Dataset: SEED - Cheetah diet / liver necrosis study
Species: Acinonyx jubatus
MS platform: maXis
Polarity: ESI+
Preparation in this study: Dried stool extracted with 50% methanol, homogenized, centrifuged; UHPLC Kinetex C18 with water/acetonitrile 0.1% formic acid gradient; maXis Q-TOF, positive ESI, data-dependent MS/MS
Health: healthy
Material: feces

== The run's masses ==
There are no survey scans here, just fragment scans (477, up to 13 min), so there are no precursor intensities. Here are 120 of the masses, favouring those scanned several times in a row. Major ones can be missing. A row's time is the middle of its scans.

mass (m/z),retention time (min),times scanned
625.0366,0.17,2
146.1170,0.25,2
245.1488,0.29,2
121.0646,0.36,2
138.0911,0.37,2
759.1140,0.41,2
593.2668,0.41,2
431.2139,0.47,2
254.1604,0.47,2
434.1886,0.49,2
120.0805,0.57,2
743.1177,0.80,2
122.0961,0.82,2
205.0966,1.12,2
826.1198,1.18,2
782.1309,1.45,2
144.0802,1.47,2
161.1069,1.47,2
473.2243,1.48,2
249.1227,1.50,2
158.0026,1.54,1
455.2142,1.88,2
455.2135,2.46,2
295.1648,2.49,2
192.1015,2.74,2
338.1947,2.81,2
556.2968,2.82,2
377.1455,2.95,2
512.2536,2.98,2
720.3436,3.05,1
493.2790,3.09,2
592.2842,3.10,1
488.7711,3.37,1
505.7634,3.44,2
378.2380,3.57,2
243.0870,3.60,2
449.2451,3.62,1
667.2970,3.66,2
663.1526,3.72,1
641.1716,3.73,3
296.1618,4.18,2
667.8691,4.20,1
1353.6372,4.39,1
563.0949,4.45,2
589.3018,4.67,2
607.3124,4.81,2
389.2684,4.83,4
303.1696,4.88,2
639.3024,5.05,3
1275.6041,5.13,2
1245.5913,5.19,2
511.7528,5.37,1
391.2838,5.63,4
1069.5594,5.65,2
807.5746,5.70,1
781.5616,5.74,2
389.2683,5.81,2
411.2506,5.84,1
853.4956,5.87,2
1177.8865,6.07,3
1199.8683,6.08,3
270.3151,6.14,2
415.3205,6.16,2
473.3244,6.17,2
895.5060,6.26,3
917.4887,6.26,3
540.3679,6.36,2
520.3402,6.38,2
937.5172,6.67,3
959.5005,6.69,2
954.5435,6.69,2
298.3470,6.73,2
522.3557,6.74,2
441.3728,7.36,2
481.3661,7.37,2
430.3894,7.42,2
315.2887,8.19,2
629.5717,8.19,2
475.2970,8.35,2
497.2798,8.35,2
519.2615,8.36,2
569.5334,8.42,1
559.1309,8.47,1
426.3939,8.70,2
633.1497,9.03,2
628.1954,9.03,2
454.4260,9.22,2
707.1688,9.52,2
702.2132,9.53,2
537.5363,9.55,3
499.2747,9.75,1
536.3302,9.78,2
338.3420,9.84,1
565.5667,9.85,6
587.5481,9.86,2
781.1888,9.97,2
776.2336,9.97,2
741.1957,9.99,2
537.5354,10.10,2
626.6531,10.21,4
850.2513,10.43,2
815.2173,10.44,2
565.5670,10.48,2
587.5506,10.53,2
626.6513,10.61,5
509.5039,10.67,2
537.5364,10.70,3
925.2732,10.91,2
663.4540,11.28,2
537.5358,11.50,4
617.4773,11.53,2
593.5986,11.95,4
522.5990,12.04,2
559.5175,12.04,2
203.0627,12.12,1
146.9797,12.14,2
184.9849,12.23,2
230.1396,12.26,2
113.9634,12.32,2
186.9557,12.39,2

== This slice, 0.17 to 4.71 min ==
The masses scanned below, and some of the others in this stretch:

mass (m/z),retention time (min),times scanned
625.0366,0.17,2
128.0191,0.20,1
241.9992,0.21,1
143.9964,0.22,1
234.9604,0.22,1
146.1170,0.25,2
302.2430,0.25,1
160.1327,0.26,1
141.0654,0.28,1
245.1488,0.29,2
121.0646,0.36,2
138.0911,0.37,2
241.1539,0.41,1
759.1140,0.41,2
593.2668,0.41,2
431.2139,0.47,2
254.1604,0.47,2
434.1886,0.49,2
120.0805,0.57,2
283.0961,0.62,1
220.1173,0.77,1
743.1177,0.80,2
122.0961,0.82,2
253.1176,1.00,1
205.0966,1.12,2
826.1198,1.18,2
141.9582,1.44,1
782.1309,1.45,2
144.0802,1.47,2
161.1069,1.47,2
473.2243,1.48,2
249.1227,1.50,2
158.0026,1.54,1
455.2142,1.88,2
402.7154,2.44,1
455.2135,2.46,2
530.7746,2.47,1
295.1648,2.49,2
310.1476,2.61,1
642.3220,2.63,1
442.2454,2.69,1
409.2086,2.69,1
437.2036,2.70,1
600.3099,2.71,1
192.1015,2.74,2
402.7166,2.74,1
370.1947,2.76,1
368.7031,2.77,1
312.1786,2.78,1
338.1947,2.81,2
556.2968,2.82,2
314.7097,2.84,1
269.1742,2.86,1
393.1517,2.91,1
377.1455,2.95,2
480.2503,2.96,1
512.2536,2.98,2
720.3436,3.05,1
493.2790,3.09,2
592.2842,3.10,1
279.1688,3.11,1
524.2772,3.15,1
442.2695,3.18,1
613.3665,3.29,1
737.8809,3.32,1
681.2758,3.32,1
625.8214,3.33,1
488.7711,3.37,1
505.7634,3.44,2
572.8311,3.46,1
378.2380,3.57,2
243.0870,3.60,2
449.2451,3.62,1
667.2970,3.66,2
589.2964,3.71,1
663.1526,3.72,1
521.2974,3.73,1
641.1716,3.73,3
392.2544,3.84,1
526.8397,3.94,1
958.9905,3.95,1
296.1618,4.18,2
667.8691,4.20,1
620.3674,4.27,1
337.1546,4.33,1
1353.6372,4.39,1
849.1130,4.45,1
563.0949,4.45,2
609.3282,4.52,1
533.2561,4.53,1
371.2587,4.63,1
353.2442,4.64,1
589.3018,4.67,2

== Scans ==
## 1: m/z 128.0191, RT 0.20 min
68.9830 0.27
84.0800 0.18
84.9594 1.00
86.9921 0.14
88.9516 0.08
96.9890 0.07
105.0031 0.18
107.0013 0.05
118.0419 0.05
Reads as inorganic or metal-containing ion. Confidence 0.80.

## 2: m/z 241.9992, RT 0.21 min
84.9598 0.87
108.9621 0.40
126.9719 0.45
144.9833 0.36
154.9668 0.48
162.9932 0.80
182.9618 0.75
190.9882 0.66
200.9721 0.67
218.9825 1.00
Reads as inorganic or metal-containing ion. Confidence 0.80.

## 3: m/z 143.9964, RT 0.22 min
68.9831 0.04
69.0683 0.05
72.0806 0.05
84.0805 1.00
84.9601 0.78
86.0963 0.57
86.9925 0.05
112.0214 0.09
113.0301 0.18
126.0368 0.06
No confident formula. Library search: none.

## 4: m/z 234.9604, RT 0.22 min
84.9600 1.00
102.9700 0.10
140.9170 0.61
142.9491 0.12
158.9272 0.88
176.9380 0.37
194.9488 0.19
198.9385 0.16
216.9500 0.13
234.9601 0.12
Reads as inorganic or metal-containing ion. Confidence 0.80.

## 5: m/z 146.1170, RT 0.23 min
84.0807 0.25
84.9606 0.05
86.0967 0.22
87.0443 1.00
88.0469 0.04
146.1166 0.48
[M]+ of C7H16NO2; best candidate, uncertain: Acetylcholine, CC(=O)OCC[N+](C)(C)C. Confidence 0.56.
Ranked candidates for C7H16NO2 [M]+:
- Acetylcholine, CC(=O)OCC[N+](C)(C)C (56%)
- Deoxycarnitine, C[N+](C)(C)CCCC(=O)O (9%)
- other (35%)
Peak assignments:
- m/z 84.0807 C5H10N+ loss of C2H6O2
- m/z 86.0967 C5H12N+ loss of C2H4O2
- m/z 87.0443 C4H7O2+ loss of C3H9N
- m/z 146.1166 precursor

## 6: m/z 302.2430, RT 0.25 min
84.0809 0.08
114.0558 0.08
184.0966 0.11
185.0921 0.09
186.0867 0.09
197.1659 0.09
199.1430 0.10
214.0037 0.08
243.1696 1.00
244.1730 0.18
Ion formula probably C15H32N3O3+. A better scan would help confirm this. Confidence 0.76.
Peak assignments:
- m/z 84.0809 C5H10N+
- m/z 199.1430 C10H19N2O2+
- m/z 243.1696 C12H23N2O3+ loss of C3H9N

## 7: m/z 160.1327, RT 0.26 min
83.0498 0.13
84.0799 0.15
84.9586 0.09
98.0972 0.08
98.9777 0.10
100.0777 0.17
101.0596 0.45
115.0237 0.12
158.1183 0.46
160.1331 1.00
Composition C8H18NO2+; not identified further. A better scan would help confirm this.

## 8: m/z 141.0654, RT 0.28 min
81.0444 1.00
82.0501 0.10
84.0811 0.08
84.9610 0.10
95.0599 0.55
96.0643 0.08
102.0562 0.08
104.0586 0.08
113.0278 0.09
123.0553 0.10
Ion formula probably C6H9N2O2+. This ion alone may not settle the call. Confidence 0.89.
Peak assignments:
- m/z 81.0444 C4H5N2+ loss of C2H4O2
- m/z 95.0599 C5H7N2+ loss of CH2O2
- m/z 123.0553 C6H7N2O+ loss of H2O

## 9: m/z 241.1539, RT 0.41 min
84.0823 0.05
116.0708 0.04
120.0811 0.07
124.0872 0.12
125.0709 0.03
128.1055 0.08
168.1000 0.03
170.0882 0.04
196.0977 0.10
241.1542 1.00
Composition C12H21N2O3+; not identified further. A better scan would help confirm this.

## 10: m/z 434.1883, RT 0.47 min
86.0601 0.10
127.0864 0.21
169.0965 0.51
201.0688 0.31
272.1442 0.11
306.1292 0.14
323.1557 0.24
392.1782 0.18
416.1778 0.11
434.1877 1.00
C17H32N5O4S2+; most likely C17H31N5O4S2 as [M+H]+. No structure assigned. A better scan would help confirm this. Confidence 0.81.
Peak assignments:
- m/z 86.0601 C4H8NO+
- m/z 127.0864 C6H11N2O+
- m/z 169.0965 C8H13N2O2+
- m/z 306.1292 C12H24N3O2S2+
- m/z 323.1557 C12H27N4O2S2+
- m/z 392.1782 C15H30N5O3S2+ loss of C2H2O
- m/z 416.1778 C17H30N5O3S2+ loss of H2O
- m/z 434.1877 precursor

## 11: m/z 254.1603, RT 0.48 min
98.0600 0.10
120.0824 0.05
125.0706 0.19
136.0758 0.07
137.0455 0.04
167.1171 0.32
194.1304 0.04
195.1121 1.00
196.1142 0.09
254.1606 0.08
Tentatively Verpacamide A, NC(N)=NCCCC1NC(=O)C2CCCN2C1=O or a related isomer (C11H19N5O2, [M+H]+). Confidence 0.67. Likely class: Carboxylic acids and derivatives.
Peak assignments:
- m/z 98.0600 C5H8NO+
- m/z 125.0706 C6H9N2O+
- m/z 136.0758 C8H10NO+
- m/z 137.0455 C5H5N4O+
- m/z 167.1171 C9H15N2O+ loss of C2H5N3O
- m/z 195.1121 C10H15N2O2+ loss of CH5N3
- m/z 254.1606 precursor

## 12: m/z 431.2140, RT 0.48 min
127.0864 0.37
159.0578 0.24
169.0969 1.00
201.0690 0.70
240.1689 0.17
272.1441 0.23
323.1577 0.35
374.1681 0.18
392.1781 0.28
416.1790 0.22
C18H31N4O8+; most likely C18H30N4O8 as [M+H]+. No structure assigned. A better scan would help confirm this. Confidence 0.81.
Ranked candidates for C18H30N4O8 [M+H]+:
- CC(C)C(NC(=O)C1CC(O)CN1C(=O)C1CC(O)CN1C(=O)C(N)CO)C(=O)O (in silico) (13%)
- other (87%)
Peak assignments:
- m/z 127.0864 C6H11N2O+
- m/z 169.0969 C8H13N2O2+
- m/z 201.0690 C16H9+
- m/z 240.1689 C12H22N3O2+
- m/z 272.1441 C8H22N3O7+
- m/z 323.1577 C16H23N2O5+
- m/z 374.1681 C16H26N2O8+•

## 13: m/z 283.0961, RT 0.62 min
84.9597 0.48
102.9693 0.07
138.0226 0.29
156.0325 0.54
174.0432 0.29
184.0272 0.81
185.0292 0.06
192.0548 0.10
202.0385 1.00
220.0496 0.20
Probably not a sample metabolite as such: calcium adduct ion, CaC11H19N2O4+. Confidence 0.78.

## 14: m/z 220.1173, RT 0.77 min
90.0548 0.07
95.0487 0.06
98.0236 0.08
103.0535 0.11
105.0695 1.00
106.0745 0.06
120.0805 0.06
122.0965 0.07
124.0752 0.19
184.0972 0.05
[M+H]+ of C9H17NO5, probably pantothenic acid, CC(C)(CO)C(O)C(=O)NCCC(=O)O. Confidence 0.78. Likely class: Organooxygen compounds.
Ranked candidates for C9H17NO5 [M+H]+:
- pantothenic acid, CC(C)(CO)C(O)C(=O)NCCC(=O)O (78%)
- other (22%)
Peak assignments:
- m/z 90.0548 C3H8NO2+
- m/z 95.0487 C6H7O+
- m/z 98.0236 C4H4NO2+
- m/z 103.0535 C8H7+
- m/z 105.0695 C8H9+
- m/z 120.0805 C8H10N+
- m/z 122.0965 C8H12N+
- m/z 124.0752 C7H10NO+
- m/z 184.0972 C9H14NO3+ loss of 2 H2O

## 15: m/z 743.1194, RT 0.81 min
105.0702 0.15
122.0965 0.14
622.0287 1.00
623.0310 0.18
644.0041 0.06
By mass alone: 122.0965 C8H12N+, 105.0702 C8H9+. No confident formula. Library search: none.

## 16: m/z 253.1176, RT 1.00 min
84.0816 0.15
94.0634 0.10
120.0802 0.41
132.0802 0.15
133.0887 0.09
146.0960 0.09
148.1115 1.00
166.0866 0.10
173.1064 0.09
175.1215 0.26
Ion formula probably C12H17N2O4+. Confidence 0.59.
Peak assignments:
- m/z 120.0802 C8H10N+
- m/z 132.0802 C9H10N+
- m/z 146.0960 C10H12N+
- m/z 148.1115 C10H14N+
- m/z 166.0866 C9H12NO2+ loss of C3H5NO2
- m/z 173.1064 C11H13N2+ loss of CH4O4
- m/z 175.1215 C11H15N2+ loss of CH2O4

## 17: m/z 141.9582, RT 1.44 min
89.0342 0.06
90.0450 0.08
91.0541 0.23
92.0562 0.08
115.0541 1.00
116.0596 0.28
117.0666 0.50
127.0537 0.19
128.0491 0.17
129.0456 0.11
No confident formula. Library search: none.

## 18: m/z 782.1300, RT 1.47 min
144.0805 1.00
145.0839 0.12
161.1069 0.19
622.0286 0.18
By mass alone: 161.1069 C10H13N2+, 144.0805 C10H10N+. No confident formula. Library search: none.

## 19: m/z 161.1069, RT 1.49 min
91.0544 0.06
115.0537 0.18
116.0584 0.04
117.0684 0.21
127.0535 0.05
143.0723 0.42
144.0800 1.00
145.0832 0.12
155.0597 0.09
[M+H]+ of C10H12N2, probably Tryptamine, NCCc1c[nH]c2ccccc12. Confidence 0.83. Likely class: Indoles and derivatives.
Ranked candidates for C10H12N2 [M+H]+:
- Tryptamine, NCCc1c[nH]c2ccccc12 (83%)
- other (17%)
Peak assignments:
- m/z 91.0544 C7H7+ loss of C3H6N2
- m/z 115.0537 C9H7+ loss of CH6N2
- m/z 143.0723 C10H9N+•
- m/z 144.0800 C10H10N+ loss of NH3

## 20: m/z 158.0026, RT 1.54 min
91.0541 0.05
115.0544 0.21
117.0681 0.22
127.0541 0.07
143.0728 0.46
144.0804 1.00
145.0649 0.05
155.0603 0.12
No confident formula. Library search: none.

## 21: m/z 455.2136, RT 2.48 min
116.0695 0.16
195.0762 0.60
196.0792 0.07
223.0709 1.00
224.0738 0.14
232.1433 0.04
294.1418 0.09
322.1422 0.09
Ion formula probably C20H31N4O8+. The call may need more than this one scan. Confidence 0.70.
Peak assignments:
- m/z 116.0695 C5H10NO2+
- m/z 195.0762 C9H11N2O3+
- m/z 223.0709 C10H11N2O4+
- m/z 232.1433 C13H18N3O+

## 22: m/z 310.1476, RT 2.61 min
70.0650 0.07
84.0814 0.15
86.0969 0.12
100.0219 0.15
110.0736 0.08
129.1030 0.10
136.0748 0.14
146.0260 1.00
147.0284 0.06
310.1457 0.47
By mass alone: 129.1030 C6H13N2O+, 86.0969 C5H12N+, 84.0814 C5H10N+, 70.0650 C4H8N+. Candidate ion formulas, none certain: C16H24NO3S+ 0.21. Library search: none.

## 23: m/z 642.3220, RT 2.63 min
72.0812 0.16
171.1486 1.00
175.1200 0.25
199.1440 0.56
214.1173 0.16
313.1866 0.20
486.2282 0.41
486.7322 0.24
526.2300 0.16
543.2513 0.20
By mass alone: 72.0812 C4H10N+. No confident formula. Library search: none.

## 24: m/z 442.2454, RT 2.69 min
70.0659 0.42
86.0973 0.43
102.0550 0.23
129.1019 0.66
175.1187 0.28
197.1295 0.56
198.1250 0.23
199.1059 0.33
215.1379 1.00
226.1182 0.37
By mass alone: 102.0550 C4H8NO2+, 70.0659 C4H8N+. No confident formula. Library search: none.

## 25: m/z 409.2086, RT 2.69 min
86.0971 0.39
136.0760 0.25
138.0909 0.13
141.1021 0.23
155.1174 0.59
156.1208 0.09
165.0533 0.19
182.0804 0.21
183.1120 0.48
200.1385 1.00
Tentatively Asn-Leu-Tyr, CC(C)CC(NC(=O)C(N)CC(N)=O)C(=O)NC(Cc1ccc(O)cc1)C(=O)O or a related isomer (C19H28N4O6, [M+H]+). Confidence 0.52. Likely class: Polypeptides.
Ranked candidates for C19H28N4O6 [M+H]+:
- Asn-Leu-Tyr, CC(C)CC(NC(=O)C(N)CC(N)=O)C(=O)NC(Cc1ccc(O)cc1)C(=O)O (42%)
- Asn-Ile-Tyr, CCC(C)C(NC(=O)C(N)CC(N)=O)C(=O)NC(Cc1ccc(O)cc1)C(=O)O (10%)
- other (48%)
Peak assignments:
- m/z 86.0971 C5H12N+
- m/z 136.0760 C8H10NO+
- m/z 138.0909 C8H12NO+
- m/z 141.1021 C7H13N2O+
- m/z 155.1174 C8H15N2O+
- m/z 182.0804 C9H12NO3+
- m/z 183.1120 C9H15N2O2+
- m/z 200.1385 C9H18N3O2+

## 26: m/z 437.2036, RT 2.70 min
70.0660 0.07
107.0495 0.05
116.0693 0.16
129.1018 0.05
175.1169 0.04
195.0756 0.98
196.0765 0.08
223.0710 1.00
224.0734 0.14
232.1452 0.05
Ion formula probably C20H29N4O7+. Confidence 0.58.
Peak assignments:
- m/z 107.0495 C7H7O+
- m/z 129.1018 C6H13N2O+
- m/z 195.0756 C9H11N2O3+
- m/z 223.0710 C10H11N2O4+

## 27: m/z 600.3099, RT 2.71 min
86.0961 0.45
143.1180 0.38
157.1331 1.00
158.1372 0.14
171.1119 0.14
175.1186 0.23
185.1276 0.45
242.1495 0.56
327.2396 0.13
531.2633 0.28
By mass alone: 143.1180 C7H15N2O+, 86.0961 C5H12N+. No confident formula. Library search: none.

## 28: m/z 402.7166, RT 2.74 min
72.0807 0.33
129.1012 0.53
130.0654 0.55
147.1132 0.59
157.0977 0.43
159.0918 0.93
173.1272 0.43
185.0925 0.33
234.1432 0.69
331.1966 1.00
By mass alone: 130.0654 C9H8N+, 72.0807 C4H10N+. No confident formula. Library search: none.

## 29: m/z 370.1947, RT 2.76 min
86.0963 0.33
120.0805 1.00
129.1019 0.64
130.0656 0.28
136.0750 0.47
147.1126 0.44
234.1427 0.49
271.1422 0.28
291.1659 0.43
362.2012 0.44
Ion formula probably C17H28N3O6+. This ion alone may not settle the call. Confidence 0.60.
Peak assignments:
- m/z 86.0963 C5H12N+
- m/z 120.0805 C8H10N+
- m/z 129.1019 C6H13N2O+
- m/z 130.0656 C9H8N+
- m/z 136.0750 C8H10NO+
- m/z 147.1126 C6H15N2O2+
- m/z 271.1422 C16H19N2O2+

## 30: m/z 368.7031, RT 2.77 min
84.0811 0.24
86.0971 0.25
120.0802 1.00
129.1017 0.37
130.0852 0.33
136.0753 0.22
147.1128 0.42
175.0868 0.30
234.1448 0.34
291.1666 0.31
By mass alone: 120.0802 C8H10N+, 86.0971 C5H12N+, 84.0811 C5H10N+. No confident formula. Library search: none.

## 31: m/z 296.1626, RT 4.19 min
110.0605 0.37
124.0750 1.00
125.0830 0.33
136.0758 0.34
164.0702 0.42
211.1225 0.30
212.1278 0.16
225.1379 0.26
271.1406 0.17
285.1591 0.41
By mass alone: 136.0758 C8H10NO+, 110.0605 C6H8NO+. No confident formula. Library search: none.

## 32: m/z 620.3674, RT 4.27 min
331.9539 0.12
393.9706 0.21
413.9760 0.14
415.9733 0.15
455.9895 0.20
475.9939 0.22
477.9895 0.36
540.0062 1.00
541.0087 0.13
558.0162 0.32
Ion formula probably C31H50N5O8+. A better scan would help confirm this. Some main peaks are unassigned, so the spectrum may be mixed.

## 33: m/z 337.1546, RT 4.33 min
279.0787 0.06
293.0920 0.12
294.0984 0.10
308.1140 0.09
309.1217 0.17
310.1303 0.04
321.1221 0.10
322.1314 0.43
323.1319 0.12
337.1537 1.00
C20H21N2O3+; most likely C20H20N2O3 as [M+H]+. No structure assigned. Confidence 0.78.
Peak assignments:
- m/z 293.0920 C17H13N2O3+ loss of C3H8
- m/z 294.0984 C17H14N2O3+•
- m/z 308.1140 C18H16N2O3+•
- m/z 309.1217 C18H17N2O3+ loss of C2H4
- m/z 321.1221 C19H17N2O3+ loss of CH4
- m/z 322.1314 C19H18N2O3+•
- m/z 337.1537 precursor

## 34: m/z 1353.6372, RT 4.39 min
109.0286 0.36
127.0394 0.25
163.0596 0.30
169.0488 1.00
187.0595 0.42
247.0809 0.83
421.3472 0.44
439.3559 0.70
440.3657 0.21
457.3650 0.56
C63H101O31+; most likely C63H100O31 as [M+H]+. No structure assigned. Confidence 0.88. Likely class: Organooxygen compounds.
Ranked candidates for C63H100O31 [M+H]+:
- CC(=O)OCC1OC(OC2C(O)COC(OC3C(O)C(C)(C)CC4C5=CCC6C7(C)CCC(OC8OC(C(=O)O)C(O)C(O)C8OC8OC(CO)C(O)C(O)C8OC8OC(CO)C(O)C(O)C8O)C(C)(CO)C7CCC6(C)C5(C)CCC43C)C2O)C(O)C(O)C1OC(C)=O (in silico) (7%)
- CC(=O)OCC1OC(OC2C(O)COC(OC3C(O)C(C)(C)CC4C5=CCC6C7(C)CCC(OC8OC(C(=O)O)C(O)C(O)C8OC8OC(CO)C(O)C(O)C8OC8OC(CO)C(O)C(O)C8O)C(C)(CO)C7CCC6(C)C5(C)CCC43C)C2O)C(O)C(OC(C)=O)C1O (in silico) (5%)
- other (88%)
Peak assignments:
- m/z 109.0286 C6H5O2+
- m/z 127.0394 C6H7O3+
- m/z 163.0596 C6H11O5+
- m/z 169.0488 C8H9O4+
- m/z 187.0595 C8H11O5+
- m/z 247.0809 C10H15O7+
- m/z 421.3472 C30H45O+
- m/z 439.3559 C30H47O2+
- m/z 440.3657 C30H48O2+•
- m/z 457.3650 C30H49O3+

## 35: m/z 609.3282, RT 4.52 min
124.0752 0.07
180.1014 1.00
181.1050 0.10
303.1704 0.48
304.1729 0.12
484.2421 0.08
C33H45N4O7+; most likely C33H44N4O7 as [M+H]+. No structure assigned. Confidence 0.87. Likely class: Tetrapyrroles and derivatives.
Peak assignments:
- m/z 124.0752 C7H10NO+
- m/z 180.1014 C10H14NO2+
- m/z 303.1704 C17H23N2O3+
- m/z 484.2421 C26H34N3O6+

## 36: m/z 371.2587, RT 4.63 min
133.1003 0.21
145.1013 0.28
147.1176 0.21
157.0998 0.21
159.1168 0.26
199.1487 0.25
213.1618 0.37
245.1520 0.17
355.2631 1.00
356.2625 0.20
Composition C24H35O3+; not identified further. Confidence 1.00. Likely class: Steroids and steroid derivatives.
Peak assignments:
- m/z 133.1003 C10H13+
- m/z 145.1013 C11H13+
- m/z 157.0998 C12H13+
- m/z 159.1168 C12H15+
- m/z 199.1487 C15H19+
- m/z 245.1520 C16H21O2+

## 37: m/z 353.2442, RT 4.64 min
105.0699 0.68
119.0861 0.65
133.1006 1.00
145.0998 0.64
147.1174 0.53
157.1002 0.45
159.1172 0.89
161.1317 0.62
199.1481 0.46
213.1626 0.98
By mass alone: 161.1317 C12H17+, 159.1172 C12H15+, 157.1002 C12H13+, 147.1174 C11H15+, 133.1006 C10H13+, 119.0861 C9H11+, 105.0699 C8H9+. Candidate ion formulas, none certain: C19H33N2O4+ 0.14. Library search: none.

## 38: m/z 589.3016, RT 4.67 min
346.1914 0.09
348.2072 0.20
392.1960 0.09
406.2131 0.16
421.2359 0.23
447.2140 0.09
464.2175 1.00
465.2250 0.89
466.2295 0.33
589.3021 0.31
C33H41N4O6+; most likely C33H40N4O6 as [M+H]+. No structure assigned. Confidence 0.87. Likely class: Tetrapyrroles and derivatives.
Ranked candidates for C33H40N4O6 [M+H]+:
- CC=C1C(=CC2=NC(=Cc3[nH]c(CC4NC(=O)C(CC)=C4C)c(C)c3CCC(=O)O)C(CCC(=O)O)=C2C)NC(=O)C1C (in silico) (13%)
- other (87%)
Peak assignments:
- m/z 346.1914 C22H24N3O+
- m/z 348.2072 C22H26N3O+
- m/z 392.1960 C23H26N3O3+
- m/z 447.2140 C28H31O5+
- m/z 464.2175 C26H30N3O5+
- m/z 465.2250 C28H33O6+
- m/z 589.3021 precursor

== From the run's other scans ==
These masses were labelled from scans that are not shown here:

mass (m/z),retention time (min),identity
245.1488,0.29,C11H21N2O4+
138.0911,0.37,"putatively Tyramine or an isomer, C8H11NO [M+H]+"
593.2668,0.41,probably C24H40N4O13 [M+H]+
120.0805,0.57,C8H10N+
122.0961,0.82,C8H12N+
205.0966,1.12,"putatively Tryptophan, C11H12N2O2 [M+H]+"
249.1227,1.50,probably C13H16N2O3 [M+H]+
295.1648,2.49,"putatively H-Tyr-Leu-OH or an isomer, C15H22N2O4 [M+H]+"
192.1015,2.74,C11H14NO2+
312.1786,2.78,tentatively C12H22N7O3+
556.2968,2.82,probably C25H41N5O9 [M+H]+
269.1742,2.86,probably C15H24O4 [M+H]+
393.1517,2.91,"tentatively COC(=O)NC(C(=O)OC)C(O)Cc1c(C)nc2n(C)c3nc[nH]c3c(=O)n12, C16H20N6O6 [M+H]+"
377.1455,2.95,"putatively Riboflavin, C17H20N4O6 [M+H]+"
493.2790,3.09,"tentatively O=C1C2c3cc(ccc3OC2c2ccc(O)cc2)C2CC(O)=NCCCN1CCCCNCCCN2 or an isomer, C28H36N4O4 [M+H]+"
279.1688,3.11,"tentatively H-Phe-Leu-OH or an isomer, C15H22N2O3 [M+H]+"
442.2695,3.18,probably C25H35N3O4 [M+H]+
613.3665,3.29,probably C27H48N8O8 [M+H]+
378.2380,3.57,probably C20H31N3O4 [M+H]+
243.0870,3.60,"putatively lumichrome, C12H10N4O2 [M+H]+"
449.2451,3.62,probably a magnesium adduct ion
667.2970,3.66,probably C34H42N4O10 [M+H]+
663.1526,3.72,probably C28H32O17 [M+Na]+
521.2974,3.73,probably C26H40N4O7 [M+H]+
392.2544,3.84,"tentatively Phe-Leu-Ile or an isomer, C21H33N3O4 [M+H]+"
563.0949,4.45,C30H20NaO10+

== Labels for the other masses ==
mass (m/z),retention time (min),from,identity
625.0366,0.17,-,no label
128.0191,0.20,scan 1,probably an inorganic or metal-containing ion
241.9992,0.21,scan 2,probably an inorganic or metal-containing ion
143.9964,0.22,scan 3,no label
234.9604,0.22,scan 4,probably an inorganic or metal-containing ion
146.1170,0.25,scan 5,"tentatively Acetylcholine, C7H16NO2 [M]+"
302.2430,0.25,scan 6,tentatively C15H32N3O3+
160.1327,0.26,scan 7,probably C8H18NO2+
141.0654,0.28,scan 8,tentatively C6H9N2O2+
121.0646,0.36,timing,probably [M+H-NH3]+ of the molecule that gives 138.0911 (putatively Tyramine or an isomer)
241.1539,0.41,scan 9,probably C12H21N2O3+
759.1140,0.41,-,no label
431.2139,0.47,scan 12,probably C18H30N4O8 [M+H]+
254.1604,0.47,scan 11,"tentatively Verpacamide A or an isomer, C11H19N5O2 [M+H]+"
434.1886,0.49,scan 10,probably C17H31N5O4S2 [M+H]+
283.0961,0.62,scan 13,probably a calcium adduct ion
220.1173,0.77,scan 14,"likely pantothenic acid, C9H17NO5 [M+H]+"
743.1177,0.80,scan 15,no label
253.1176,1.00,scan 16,tentatively C12H17N2O4+
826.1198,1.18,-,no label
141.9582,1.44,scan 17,no label
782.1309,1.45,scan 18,no label
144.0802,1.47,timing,probably [M+H-NH3]+ of the molecule that gives 161.1069 (likely Tryptamine)
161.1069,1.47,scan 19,"likely Tryptamine, C10H12N2 [M+H]+"
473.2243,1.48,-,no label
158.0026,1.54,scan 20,no label
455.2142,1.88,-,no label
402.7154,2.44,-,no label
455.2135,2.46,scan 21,tentatively C20H31N4O8+
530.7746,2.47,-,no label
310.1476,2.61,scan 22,no label
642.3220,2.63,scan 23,no label
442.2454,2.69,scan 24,no label
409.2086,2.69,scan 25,"tentatively Asn-Leu-Tyr or an isomer, C19H28N4O6 [M+H]+"
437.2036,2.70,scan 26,tentatively C20H29N4O7+
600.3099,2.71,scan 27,no label
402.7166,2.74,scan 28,no label
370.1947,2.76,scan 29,tentatively C17H28N3O6+
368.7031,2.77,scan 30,no label
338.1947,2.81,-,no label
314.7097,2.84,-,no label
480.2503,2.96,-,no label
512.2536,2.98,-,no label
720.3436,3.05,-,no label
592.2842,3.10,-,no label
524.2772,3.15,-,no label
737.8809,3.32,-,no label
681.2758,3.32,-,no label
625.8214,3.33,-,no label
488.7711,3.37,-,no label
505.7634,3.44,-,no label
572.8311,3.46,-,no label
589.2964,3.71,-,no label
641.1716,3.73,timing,probably [M+H]+ of the molecule that gives 663.1526 (C28H32O17)
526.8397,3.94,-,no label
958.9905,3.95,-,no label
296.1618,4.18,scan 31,no label
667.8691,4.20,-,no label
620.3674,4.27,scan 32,tentatively C31H50N5O8+ (the spectrum may be mixed)
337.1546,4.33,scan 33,probably C20H20N2O3 [M+H]+
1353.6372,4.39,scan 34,probably C63H100O31 [M+H]+
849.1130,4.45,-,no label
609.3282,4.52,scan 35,probably C33H44N4O7 [M+H]+
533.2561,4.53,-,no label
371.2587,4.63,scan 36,C24H35O3+
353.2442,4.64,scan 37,no label
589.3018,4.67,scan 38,probably C33H40N4O6 [M+H]+

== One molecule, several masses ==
- At 0.37 min, 2 masses probably come from one molecule, putatively Tyramine or an isomer (C8H11NO): 138.0911 [M+H]+ and 121.0646 [M+H-NH3]+.
- At 1.47 min, 2 masses probably come from one molecule, likely Tryptamine (C10H12N2): 161.1069 [M+H]+ and 144.0802 [M+H-NH3]+.
- At 3.72 min, 2 masses probably come from one molecule, C28H32O17: 663.1526 [M+Na]+ and 641.1716 [M+H]+.